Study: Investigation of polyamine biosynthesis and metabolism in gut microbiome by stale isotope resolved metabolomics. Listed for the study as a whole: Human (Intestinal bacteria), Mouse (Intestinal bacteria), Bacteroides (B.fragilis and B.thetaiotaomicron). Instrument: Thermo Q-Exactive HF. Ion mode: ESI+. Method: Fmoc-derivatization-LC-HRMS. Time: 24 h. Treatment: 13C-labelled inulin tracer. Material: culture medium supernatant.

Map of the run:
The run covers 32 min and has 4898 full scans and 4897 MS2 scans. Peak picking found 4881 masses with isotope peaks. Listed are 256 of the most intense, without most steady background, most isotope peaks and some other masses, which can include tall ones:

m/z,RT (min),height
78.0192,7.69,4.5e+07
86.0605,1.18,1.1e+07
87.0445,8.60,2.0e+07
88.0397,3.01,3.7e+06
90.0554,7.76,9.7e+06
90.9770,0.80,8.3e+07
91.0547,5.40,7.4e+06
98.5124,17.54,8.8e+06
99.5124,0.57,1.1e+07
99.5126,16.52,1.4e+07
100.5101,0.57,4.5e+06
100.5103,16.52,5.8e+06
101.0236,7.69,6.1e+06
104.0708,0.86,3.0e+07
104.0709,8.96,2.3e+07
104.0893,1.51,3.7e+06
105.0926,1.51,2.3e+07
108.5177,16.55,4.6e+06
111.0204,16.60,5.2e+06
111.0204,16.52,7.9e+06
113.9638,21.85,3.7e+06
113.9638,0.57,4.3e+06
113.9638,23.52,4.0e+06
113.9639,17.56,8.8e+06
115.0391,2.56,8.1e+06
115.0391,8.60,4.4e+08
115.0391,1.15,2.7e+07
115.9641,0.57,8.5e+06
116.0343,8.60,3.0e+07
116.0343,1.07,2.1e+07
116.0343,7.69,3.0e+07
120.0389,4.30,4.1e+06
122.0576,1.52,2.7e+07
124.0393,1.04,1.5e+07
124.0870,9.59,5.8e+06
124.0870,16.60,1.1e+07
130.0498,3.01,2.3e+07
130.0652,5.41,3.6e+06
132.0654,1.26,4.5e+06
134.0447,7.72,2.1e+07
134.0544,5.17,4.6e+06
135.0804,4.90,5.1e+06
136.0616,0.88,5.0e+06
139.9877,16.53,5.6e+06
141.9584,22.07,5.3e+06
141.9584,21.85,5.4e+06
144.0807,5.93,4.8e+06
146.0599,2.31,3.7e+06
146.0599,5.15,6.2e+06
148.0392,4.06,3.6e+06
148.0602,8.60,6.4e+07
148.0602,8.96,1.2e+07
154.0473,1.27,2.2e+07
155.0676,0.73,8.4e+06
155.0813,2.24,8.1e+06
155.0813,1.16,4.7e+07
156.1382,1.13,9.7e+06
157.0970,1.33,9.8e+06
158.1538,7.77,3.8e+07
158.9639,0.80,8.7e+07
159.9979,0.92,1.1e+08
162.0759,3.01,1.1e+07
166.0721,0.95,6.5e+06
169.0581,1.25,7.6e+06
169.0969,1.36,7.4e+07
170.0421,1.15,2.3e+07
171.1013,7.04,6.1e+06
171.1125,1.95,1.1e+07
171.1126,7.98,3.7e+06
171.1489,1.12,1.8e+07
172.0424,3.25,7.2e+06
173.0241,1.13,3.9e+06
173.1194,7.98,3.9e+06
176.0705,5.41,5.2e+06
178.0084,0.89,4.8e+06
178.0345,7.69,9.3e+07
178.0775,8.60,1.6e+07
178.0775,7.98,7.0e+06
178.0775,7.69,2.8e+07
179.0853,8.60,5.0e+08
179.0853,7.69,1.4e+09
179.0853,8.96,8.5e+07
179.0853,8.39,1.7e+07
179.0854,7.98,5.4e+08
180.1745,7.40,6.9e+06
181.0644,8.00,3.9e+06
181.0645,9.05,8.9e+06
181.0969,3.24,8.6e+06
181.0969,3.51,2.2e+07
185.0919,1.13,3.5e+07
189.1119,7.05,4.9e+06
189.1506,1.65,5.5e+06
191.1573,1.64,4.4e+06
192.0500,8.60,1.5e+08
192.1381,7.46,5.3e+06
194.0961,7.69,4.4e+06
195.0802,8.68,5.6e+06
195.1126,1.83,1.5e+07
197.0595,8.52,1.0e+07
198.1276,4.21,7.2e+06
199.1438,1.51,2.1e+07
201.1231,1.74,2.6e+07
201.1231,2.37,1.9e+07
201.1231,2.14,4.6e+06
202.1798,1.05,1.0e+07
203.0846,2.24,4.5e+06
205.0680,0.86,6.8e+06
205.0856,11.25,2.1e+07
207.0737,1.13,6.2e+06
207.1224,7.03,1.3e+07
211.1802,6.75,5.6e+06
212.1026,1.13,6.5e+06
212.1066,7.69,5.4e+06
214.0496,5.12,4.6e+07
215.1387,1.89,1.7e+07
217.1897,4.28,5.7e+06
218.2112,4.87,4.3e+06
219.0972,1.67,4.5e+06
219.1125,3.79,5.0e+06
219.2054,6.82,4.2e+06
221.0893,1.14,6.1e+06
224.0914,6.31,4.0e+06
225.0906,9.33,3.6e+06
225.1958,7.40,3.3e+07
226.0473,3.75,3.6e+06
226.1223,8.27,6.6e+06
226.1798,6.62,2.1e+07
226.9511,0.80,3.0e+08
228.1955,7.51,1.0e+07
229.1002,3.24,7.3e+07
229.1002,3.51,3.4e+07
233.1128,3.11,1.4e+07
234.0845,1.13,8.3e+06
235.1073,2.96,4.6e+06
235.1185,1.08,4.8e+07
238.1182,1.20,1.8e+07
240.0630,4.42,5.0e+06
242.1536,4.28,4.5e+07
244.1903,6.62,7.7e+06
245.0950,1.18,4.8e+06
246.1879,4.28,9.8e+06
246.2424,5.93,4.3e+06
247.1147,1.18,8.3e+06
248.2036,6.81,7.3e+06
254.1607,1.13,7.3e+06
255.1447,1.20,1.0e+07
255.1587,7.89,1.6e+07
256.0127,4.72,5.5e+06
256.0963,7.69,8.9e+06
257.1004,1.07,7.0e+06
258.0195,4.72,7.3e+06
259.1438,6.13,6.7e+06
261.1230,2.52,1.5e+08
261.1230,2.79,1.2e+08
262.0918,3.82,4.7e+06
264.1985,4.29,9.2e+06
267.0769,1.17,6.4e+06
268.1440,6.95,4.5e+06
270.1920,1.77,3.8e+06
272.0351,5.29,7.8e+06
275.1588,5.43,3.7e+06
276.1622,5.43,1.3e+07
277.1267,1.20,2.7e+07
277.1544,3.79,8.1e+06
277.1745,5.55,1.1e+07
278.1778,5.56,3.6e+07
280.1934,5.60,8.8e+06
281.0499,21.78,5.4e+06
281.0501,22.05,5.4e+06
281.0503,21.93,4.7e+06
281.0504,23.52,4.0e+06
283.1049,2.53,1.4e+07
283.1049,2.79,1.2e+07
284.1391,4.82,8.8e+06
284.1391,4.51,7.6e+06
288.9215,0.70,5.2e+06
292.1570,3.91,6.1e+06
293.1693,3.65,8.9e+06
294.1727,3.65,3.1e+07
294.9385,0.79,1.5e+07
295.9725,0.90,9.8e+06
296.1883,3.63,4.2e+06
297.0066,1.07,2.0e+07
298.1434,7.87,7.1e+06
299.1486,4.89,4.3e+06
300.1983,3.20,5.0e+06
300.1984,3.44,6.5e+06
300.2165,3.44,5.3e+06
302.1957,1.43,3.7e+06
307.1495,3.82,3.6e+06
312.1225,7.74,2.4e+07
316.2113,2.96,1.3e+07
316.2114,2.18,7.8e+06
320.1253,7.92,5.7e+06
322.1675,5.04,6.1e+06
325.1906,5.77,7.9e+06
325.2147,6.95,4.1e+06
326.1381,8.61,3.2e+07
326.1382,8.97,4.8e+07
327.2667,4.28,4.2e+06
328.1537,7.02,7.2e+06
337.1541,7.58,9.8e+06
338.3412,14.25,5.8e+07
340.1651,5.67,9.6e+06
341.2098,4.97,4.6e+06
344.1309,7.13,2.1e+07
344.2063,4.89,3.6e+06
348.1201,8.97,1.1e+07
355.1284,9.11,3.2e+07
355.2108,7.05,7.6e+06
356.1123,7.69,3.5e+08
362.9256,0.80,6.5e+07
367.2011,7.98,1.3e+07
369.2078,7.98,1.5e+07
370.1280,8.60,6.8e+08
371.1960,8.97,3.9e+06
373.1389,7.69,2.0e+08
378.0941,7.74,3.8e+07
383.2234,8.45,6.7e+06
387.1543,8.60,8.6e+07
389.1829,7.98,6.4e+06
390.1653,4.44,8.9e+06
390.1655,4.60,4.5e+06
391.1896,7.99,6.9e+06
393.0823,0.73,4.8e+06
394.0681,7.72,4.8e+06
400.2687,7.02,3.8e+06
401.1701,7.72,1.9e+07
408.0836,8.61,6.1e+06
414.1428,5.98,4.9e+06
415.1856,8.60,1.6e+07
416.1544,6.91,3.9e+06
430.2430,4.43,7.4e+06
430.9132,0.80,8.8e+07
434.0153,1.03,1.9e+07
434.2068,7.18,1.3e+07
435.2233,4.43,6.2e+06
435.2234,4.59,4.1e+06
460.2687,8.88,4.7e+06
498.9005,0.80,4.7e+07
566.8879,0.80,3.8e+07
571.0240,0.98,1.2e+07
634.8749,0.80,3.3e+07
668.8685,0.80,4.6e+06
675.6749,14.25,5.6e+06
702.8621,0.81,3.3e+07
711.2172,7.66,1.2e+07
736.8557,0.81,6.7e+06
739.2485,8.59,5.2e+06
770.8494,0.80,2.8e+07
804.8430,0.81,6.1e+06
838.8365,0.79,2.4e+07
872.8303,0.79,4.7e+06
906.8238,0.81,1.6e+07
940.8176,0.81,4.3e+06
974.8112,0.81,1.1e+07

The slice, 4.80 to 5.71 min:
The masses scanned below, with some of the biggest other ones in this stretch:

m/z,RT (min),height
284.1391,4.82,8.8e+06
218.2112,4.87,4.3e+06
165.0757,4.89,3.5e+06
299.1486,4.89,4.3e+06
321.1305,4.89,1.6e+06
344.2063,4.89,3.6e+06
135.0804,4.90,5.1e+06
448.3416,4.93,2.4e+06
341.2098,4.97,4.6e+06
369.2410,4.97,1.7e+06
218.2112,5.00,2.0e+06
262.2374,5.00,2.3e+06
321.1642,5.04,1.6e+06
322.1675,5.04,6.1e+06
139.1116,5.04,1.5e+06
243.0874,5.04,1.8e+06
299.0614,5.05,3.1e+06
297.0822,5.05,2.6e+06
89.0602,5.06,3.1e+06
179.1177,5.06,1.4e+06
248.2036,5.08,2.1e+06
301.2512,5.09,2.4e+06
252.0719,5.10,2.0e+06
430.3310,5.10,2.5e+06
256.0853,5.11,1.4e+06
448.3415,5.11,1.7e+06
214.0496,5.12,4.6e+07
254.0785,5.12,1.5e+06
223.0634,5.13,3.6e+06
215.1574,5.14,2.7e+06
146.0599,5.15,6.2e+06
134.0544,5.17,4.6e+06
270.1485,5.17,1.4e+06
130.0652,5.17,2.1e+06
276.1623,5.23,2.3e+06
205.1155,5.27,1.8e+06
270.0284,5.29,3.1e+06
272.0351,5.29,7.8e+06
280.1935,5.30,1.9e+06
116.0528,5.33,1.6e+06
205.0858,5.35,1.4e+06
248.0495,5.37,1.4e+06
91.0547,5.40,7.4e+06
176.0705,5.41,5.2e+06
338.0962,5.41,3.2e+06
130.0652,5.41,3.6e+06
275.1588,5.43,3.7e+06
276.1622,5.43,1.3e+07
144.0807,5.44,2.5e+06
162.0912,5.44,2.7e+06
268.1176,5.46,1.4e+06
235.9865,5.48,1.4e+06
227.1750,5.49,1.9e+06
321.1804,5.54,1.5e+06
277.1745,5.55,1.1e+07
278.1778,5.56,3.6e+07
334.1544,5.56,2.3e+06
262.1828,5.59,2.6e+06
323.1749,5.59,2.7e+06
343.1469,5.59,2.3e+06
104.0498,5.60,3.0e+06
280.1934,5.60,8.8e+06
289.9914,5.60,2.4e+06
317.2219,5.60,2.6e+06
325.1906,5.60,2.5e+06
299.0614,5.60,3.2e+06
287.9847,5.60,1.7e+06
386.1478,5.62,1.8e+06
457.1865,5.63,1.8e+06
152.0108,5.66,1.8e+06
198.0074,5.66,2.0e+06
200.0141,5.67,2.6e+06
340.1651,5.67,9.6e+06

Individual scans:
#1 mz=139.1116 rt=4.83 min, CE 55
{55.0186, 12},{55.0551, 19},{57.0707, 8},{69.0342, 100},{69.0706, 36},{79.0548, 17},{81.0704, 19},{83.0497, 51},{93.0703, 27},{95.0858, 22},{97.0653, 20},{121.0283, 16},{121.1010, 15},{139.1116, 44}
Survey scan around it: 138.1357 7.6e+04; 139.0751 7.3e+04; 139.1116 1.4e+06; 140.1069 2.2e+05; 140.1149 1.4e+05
C9H15O+; most likely C9H14O as [M+H]+. No structure assigned. Confidence 0.94.
Structure candidates for C9H14O [M+H]+, most likely first:
3,6-dimethylhept-5-en-1-yn-3-ol, C#CC(C)(O)CC=C(C)C: 0.05
Isophorone, CC1=CC(=O)CC(C)(C)C1: 0.05
other: 0.90
Peaks:
139.1116: precursor
121.1010: C9H13+ (loss of H2O)
97.0653: C6H9O+ (loss of C3H6)
95.0858: C7H11+ (loss of C2H4O)
93.0703: C7H9+ (loss of C2H6O)
83.0497: C5H7O+ (loss of C4H8)
81.0704: C6H9+ (loss of C3H6O)
79.0548: C6H7+ (loss of C3H8O)
69.0706: C5H9+ (loss of C4H6O)
69.0342: C4H5O+ (loss of C5H10)
57.0707: C4H9+ (loss of C5H6O)
55.0551: C4H7+ (loss of C5H8O)
55.0186: C3H3O+ (loss of C6H12)

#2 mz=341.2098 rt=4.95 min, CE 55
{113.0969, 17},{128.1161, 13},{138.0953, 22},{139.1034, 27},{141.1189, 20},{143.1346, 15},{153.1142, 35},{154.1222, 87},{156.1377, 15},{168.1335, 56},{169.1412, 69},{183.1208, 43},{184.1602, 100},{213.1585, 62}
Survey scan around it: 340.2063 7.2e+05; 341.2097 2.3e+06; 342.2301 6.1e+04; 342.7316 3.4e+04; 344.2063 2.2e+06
Unknown.

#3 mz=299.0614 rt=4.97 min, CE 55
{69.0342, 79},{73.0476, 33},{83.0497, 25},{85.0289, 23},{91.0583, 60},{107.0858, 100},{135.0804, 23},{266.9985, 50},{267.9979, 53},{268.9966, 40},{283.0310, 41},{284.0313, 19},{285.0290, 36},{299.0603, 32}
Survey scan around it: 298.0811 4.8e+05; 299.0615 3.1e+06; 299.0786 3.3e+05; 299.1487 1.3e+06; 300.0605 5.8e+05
By mass alone: 85.0289 C4H5O2+, 83.0497 C5H7O+.

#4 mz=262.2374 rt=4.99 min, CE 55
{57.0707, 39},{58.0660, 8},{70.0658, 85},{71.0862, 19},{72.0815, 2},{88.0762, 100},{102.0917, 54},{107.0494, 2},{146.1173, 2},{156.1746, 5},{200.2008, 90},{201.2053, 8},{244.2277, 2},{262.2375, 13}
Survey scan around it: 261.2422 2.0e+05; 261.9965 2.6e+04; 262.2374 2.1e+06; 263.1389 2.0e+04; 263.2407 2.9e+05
Tentatively 2-[2-(2-hydroxyethoxy)ethyl-octylamino]ethanol, CCCCCCCCN(CCO)CCOCCO (C14H31NO3, [M+H]+). Confidence 0.69.
Structure candidates for C14H31NO3 [M+H]+, most likely first:
2-[2-(2-hydroxyethoxy)ethyl-octylamino]ethanol, CCCCCCCCN(CCO)CCOCCO: 0.69
other: 0.31
Peaks:
262.2375: precursor
200.2008: C12H26NO+ (loss of C2H6O2)
156.1746: C10H22N+
102.0917: C5H12NO+
88.0762: C4H10NO+
71.0862: C5H11+
70.0658: C4H8N+
58.0660: C3H8N+
57.0707: C4H9+

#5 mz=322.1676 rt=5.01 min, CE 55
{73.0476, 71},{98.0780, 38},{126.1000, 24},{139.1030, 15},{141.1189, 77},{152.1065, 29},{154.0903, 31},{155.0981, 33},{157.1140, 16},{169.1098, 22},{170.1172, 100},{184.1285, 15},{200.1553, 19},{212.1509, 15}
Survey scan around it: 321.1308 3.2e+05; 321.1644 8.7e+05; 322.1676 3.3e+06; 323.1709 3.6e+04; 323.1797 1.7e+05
Unassigned.

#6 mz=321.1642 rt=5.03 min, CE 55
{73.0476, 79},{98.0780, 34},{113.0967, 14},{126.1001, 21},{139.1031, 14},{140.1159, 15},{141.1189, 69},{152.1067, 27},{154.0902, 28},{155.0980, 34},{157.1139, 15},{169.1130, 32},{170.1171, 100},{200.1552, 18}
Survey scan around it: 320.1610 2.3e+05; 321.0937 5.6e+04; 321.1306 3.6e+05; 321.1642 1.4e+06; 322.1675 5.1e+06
By mass alone: 113.0967 C7H13O+.

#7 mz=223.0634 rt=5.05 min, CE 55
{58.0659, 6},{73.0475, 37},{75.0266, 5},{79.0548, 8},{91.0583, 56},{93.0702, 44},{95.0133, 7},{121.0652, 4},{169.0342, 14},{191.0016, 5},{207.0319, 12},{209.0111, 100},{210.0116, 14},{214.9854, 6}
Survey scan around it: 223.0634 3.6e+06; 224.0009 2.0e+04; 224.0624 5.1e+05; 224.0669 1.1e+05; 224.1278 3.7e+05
By mass alone: 93.0702 C7H9+, 79.0548 C6H7+.

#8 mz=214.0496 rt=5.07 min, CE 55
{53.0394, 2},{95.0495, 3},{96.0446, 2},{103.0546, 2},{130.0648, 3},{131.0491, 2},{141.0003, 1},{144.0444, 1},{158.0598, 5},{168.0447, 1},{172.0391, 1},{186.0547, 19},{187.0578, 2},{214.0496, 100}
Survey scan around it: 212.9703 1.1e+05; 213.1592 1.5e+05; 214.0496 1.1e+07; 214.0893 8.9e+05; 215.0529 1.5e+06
Tentatively Resorufin, O=c1ccc2nc3ccc(O)cc3oc-2c1 (C12H7NO3, [M+H]+). Confidence 0.61.
Structure candidates for C12H7NO3 [M+H]+, most likely first:
Resorufin, O=c1ccc2nc3ccc(O)cc3oc-2c1: 0.61
O=c1cc2oc3ccccc3nc-2cc1O (in silico): 0.04
phenoxazine-1,3-dione, O=C1C=C2Oc3ccccc3N=C2C(=O)C1: 0.03
other: 0.32
Peaks:
214.0496: precursor
186.0547: C11H8NO2+ (loss of CO)
172.0391: C10H6NO2+ (loss of C2H2O)
168.0447: C11H6NO+ (loss of CH2O2)
158.0598: C10H8NO+ (loss of C2O2)
144.0444: C9H6NO+ (loss of C3H2O2)
131.0491: C9H7O+ (loss of C3HNO2)
130.0648: C9H8N+ (loss of C3O3)

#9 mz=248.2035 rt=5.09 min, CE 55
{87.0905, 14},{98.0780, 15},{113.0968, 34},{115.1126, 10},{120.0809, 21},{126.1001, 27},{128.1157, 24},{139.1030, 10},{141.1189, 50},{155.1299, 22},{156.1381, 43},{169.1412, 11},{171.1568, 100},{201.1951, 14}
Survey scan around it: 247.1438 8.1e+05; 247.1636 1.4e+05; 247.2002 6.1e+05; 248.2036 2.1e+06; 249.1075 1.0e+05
Unknown.

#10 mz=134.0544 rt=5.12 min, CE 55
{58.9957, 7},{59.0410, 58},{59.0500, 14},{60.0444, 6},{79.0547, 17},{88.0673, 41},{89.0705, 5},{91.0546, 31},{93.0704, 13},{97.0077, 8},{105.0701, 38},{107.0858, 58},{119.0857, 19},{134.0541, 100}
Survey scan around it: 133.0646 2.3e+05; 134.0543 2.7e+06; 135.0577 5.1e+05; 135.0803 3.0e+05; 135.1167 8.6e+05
No confident match or formula.

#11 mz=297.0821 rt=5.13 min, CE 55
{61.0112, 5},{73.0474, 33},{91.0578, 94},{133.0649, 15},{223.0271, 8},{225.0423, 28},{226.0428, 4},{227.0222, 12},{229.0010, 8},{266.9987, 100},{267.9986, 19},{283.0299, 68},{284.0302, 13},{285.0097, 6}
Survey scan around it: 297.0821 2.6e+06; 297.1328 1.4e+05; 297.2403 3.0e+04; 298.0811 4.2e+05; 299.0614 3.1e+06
Likely siloxane background ion. Confidence 0.95.

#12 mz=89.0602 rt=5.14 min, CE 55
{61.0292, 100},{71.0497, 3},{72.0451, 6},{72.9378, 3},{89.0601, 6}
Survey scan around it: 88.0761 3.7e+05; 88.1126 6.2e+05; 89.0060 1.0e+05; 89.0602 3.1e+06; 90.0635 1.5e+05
C4H9O2+; most likely C4H8O2 as [M+H]+. No structure assigned. Confidence 0.76.
Structure candidates for C4H8O2 [M+H]+, most likely first:
Ethyl acetate, CCOC(C)=O: 0.41
2-methoxy-3-methyloxirane, COC1OC1C: 0.05
2-methyloxetan-2-ol, CC1(O)CCO1: 0.04
other: 0.50
Peaks:
89.0601: precursor
61.0292: C2H5O2+ (loss of C2H4)

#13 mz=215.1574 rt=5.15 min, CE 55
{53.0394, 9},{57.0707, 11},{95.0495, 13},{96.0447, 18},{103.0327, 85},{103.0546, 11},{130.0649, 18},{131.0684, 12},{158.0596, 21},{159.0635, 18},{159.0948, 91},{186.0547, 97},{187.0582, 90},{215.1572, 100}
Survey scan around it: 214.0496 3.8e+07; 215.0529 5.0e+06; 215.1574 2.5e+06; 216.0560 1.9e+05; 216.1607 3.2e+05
Composition C11H23N2S+; not identified further. This scan alone may not settle the call. The spectrum may be mixed.

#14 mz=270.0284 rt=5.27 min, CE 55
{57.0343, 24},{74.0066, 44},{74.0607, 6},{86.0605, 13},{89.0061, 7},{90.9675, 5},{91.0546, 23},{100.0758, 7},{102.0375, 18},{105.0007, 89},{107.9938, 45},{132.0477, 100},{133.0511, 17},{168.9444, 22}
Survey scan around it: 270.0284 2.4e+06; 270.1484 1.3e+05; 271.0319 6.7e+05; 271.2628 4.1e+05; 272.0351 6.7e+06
By mass alone: 100.0758 C5H10NO+, 91.0546 C7H7+, 86.0605 C4H8NO+.

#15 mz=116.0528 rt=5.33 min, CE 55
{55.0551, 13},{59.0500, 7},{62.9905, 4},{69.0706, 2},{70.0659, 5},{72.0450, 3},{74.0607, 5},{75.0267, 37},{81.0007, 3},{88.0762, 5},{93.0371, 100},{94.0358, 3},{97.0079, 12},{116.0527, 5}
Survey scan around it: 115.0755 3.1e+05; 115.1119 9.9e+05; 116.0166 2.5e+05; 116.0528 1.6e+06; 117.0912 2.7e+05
Tentative composition C5H10NS+. Some main peaks are unassigned, so the spectrum may be mixed.

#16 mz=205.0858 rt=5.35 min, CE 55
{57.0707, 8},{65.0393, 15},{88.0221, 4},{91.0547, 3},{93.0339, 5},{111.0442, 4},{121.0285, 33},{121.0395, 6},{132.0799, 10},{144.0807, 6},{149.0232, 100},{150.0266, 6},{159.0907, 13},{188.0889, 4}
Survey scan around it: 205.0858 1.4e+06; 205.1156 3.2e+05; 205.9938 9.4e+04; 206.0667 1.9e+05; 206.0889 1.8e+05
Likely Monobutyl phthalate, CCCCOC(=O)c1ccccc1C(=O)O or a close isomer (C12H14O4, [M+H-H2O]+). Confidence 0.86.
Structure candidates for C12H14O4 [M+H-H2O]+, most likely first:
Monobutyl phthalate, CCCCOC(=O)c1ccccc1C(=O)O: 0.35
other: 0.65
Peaks:
149.0232: C8H5O3+ (loss of C4H8)
121.0285: C7H5O2+ (loss of C5H8O)
93.0339: C6H5O+
65.0393: C5H5+
57.0707: C4H9+

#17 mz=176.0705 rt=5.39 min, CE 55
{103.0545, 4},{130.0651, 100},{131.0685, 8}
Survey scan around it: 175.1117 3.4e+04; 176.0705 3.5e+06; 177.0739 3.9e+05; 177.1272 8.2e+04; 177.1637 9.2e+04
Likely Indole-3-acetic acid, O=C(O)Cc1c[nH]c2ccccc12 (C10H9NO2, [M+H]+). Confidence 0.71.
Structure candidates for C10H9NO2 [M+H]+, most likely first:
Indole-3-acetic acid, O=C(O)Cc1c[nH]c2ccccc12: 0.71
other: 0.29
Peaks:
130.0651: C9H8N+ indolylmethyl (quinolinium)
103.0545: C8H7+ (loss of C2H3NO2)

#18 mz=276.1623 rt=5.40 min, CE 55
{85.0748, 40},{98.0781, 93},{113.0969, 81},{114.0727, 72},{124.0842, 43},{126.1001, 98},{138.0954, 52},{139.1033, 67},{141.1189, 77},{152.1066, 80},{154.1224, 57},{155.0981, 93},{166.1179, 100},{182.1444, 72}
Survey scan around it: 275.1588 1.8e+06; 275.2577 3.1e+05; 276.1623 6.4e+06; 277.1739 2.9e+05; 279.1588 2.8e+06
No annotation.

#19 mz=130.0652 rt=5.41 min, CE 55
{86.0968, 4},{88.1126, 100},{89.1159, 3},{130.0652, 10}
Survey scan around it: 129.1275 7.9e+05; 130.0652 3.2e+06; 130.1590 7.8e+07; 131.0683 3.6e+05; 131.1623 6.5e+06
Comes out with scan 17, which has this ion among its fragments, so it may be a piece formed before the scan. From this scan alone: Composition C9H8N+; not identified further. May be an in-source fragment. Some main peaks are unassigned, so the spectrum may be mixed. The spectrum may be mixed.

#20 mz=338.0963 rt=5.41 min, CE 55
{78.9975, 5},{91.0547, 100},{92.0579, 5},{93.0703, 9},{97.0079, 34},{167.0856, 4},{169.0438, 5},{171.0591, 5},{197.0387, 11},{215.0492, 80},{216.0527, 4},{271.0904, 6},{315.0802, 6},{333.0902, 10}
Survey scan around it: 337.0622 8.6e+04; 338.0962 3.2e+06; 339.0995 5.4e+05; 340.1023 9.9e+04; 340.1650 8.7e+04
By mass alone: 93.0703 C7H9+, 91.0547 C7H7+.

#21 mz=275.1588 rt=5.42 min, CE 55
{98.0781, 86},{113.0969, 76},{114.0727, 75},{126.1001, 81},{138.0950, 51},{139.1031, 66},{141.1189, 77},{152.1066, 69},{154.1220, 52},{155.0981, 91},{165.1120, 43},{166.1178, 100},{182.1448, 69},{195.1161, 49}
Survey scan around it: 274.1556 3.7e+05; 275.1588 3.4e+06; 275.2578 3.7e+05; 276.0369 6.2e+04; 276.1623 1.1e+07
Unassigned.

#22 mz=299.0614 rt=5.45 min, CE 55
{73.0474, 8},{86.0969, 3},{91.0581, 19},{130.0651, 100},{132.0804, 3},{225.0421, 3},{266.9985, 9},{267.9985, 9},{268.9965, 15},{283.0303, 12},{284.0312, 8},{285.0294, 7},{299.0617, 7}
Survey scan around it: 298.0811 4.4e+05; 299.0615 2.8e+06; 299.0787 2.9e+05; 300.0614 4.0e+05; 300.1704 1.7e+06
By mass alone: 130.0651 C9H8N+. Candidate ion formulas, none certain: C13H16ClN2O2S+, score 0.19; C12H16N2O3PS+, score 0.15.

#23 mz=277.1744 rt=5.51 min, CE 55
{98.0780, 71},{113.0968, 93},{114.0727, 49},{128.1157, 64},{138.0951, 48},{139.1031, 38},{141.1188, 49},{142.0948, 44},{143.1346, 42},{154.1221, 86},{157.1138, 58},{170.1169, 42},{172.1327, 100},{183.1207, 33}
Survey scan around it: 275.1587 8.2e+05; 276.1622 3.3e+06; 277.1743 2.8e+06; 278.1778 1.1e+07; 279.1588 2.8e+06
No confident match or formula.

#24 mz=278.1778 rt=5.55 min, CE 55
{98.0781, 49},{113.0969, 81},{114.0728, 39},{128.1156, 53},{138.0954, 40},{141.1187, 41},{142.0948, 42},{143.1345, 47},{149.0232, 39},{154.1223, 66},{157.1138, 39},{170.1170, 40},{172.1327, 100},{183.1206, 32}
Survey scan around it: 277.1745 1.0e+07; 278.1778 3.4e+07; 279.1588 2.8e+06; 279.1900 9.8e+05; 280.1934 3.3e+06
No annotation.

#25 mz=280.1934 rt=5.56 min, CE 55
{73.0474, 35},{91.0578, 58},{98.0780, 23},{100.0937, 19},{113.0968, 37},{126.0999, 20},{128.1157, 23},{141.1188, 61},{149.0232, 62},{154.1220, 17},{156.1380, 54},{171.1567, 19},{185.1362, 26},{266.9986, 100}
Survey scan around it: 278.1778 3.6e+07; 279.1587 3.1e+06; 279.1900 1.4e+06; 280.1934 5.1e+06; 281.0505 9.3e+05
Unknown.

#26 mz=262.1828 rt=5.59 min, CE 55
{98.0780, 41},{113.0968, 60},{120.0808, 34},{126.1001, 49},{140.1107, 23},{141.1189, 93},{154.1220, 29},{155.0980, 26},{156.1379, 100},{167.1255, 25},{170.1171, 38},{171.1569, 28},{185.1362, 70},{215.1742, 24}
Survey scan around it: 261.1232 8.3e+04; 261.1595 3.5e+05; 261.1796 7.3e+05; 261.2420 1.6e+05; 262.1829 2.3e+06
Unassigned.

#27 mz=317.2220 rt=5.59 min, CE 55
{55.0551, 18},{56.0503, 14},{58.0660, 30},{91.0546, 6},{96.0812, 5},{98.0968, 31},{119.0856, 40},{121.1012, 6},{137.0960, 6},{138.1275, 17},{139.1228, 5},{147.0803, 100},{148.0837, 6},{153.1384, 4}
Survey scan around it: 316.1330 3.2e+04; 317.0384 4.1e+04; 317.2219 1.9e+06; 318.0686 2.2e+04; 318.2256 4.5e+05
Candidate ion formulas, none certain: C19H29N2O2+, score 0.69. The first would be C19H28N2O2 as [M+H]+. Under C19H29N2O2+: fragments: 147.0803 C10H11O+, 139.1228 C8H15N2+, 138.1275 C9H16N+, 137.0960 C9H13O+, 121.1012 C9H13+, 119.0856 C9H11+, 98.0968 C6H12N+, 96.0812 C6H10N+, 91.0546 C7H7+, 58.0660 C3H8N+, 56.0503 C3H6N+, 55.0551 C4H7+.

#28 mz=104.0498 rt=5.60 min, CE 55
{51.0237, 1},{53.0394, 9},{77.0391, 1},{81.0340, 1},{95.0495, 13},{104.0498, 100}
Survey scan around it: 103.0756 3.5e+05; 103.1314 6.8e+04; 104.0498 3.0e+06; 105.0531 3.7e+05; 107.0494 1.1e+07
Composition C7H6N+; not identified further.

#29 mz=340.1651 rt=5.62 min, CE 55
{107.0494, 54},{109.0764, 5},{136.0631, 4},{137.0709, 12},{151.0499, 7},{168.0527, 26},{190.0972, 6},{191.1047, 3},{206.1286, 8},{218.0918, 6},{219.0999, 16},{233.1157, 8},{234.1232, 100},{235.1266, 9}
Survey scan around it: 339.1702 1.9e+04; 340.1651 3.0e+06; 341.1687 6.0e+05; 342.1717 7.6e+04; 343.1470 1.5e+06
C19H22N3O3+; most likely C19H21N3O3 as [M+H]+. No structure assigned. Confidence 0.79.
Peaks:
234.1232: C12H16N3O2+
219.0999: C11H13N3O2+•
218.0918: C11H12N3O2+
206.1286: C11H16N3O+
190.0972: C10H12N3O+
168.0527: C7H8N2O3+•
151.0499: C7H7N2O2+
137.0709: C7H9N2O+
109.0764: C6H9N2+
107.0494: C7H7O+

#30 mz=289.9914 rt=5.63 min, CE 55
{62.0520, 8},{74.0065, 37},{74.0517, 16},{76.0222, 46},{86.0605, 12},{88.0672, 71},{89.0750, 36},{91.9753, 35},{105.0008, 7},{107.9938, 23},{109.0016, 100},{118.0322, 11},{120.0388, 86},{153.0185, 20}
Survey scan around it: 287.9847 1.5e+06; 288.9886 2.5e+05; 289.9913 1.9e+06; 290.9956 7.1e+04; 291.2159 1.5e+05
By mass alone: 86.0605 C4H8NO+.

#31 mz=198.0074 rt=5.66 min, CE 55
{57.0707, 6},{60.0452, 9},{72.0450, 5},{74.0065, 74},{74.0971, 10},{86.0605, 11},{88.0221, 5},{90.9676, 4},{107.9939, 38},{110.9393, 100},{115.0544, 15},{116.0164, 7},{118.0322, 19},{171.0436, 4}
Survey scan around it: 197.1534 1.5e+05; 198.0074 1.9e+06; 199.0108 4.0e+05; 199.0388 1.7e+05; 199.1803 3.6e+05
Not annotated.

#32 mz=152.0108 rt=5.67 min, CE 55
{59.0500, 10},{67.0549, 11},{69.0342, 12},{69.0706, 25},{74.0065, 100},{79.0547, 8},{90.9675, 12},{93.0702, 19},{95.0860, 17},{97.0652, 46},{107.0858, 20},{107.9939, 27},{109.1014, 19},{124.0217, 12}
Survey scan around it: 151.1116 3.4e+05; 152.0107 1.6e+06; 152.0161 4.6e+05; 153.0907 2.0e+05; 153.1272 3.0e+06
No annotation.

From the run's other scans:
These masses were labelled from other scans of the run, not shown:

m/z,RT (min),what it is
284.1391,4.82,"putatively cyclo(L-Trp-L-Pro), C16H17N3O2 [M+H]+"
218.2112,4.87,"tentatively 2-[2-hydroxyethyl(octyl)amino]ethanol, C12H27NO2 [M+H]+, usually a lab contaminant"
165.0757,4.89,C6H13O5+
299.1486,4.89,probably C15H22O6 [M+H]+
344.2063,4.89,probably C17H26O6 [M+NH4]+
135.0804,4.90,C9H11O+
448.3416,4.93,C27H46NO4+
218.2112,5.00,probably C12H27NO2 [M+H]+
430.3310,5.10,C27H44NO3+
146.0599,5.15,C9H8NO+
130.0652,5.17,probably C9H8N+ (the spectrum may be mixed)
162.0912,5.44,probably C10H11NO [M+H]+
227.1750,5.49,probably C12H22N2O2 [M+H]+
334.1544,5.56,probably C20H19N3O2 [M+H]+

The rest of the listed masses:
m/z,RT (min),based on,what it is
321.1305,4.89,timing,probably [M+Na]+ of the molecule that gives 299.1486 (C15H22O6)
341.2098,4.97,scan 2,no label
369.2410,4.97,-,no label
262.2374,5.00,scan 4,"tentatively 2-[2-(2-hydroxyethoxy)ethyl-octylamino]ethanol, C14H31NO3 [M+H]+, usually a lab contaminant"
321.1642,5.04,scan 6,no label
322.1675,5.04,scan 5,no label
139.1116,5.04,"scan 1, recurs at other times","probably C9H14O [M+H]+ (perhaps background, or a peak's tail)"
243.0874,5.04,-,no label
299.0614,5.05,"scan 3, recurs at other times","no label (perhaps background, or a peak's tail)"
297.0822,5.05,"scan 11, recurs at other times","probably a siloxane background ion (perhaps background, or a peak's tail)"
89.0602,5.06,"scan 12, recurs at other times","probably C4H8O2 [M+H]+ (perhaps background, or a peak's tail)"
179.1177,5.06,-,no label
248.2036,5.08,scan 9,no label
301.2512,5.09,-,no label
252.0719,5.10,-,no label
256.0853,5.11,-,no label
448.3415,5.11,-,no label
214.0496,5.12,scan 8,"tentatively Resorufin, C12H7NO3 [M+H]+, usually a lab contaminant"
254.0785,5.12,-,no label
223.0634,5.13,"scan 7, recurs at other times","no label (perhaps background, or a peak's tail)"
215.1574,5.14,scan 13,probably C11H23N2S+ (the spectrum may be mixed)
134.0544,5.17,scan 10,no label
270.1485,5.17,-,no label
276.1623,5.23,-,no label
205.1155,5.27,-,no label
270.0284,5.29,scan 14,no label
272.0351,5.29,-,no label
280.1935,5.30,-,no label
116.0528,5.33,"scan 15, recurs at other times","tentatively C5H10NS+ (the spectrum may be mixed) (perhaps background, or a peak's tail)"
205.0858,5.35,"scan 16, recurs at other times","likely Monobutyl phthalate or an isomer, C12H14O4 [M+H-H2O]+, usually a lab contaminant (perhaps background, or a peak's tail)"
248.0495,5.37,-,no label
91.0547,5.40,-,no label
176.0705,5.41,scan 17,"likely Indole-3-acetic acid, C10H9NO2 [M+H]+"
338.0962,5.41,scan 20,no label
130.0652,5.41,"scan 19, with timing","C9H8N+, probably an in-source fragment of the molecule that gives 176.0705 (likely Indole-3-acetic acid)"
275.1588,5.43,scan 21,no label
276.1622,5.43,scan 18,no label
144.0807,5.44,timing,probably [M+H-H2O]+ of the molecule that gives 162.0912 (C10H11NO)
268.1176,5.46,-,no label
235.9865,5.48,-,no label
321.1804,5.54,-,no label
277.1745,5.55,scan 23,no label
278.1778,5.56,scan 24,no label
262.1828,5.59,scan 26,no label
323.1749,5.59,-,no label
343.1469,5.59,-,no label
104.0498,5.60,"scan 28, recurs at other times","probably C7H6N+ (perhaps background, or a peak's tail)"
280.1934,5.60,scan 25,no label
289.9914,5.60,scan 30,no label
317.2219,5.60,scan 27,no label
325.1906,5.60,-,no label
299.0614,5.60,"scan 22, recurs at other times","no label (perhaps background, or a peak's tail)"
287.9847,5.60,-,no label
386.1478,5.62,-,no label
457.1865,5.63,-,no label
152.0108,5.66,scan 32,no label
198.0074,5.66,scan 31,no label
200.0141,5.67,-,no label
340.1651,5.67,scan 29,probably C19H21N3O3 [M+H]+

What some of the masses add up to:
- At 4.89 min, 2 masses probably come from one molecule, C15H22O6: 299.1486 [M+H]+ and 321.1305 [M+Na]+.
- At 5.41 min, 2 masses probably come from one molecule, likely Indole-3-acetic acid (C10H9NO2): 176.0705 [M+H]+ and 130.0652 fragment.
- At 5.44 min, 2 masses probably come from one molecule, C10H11NO: 162.0912 [M+H]+ and 144.0807 [M+H-H2O]+.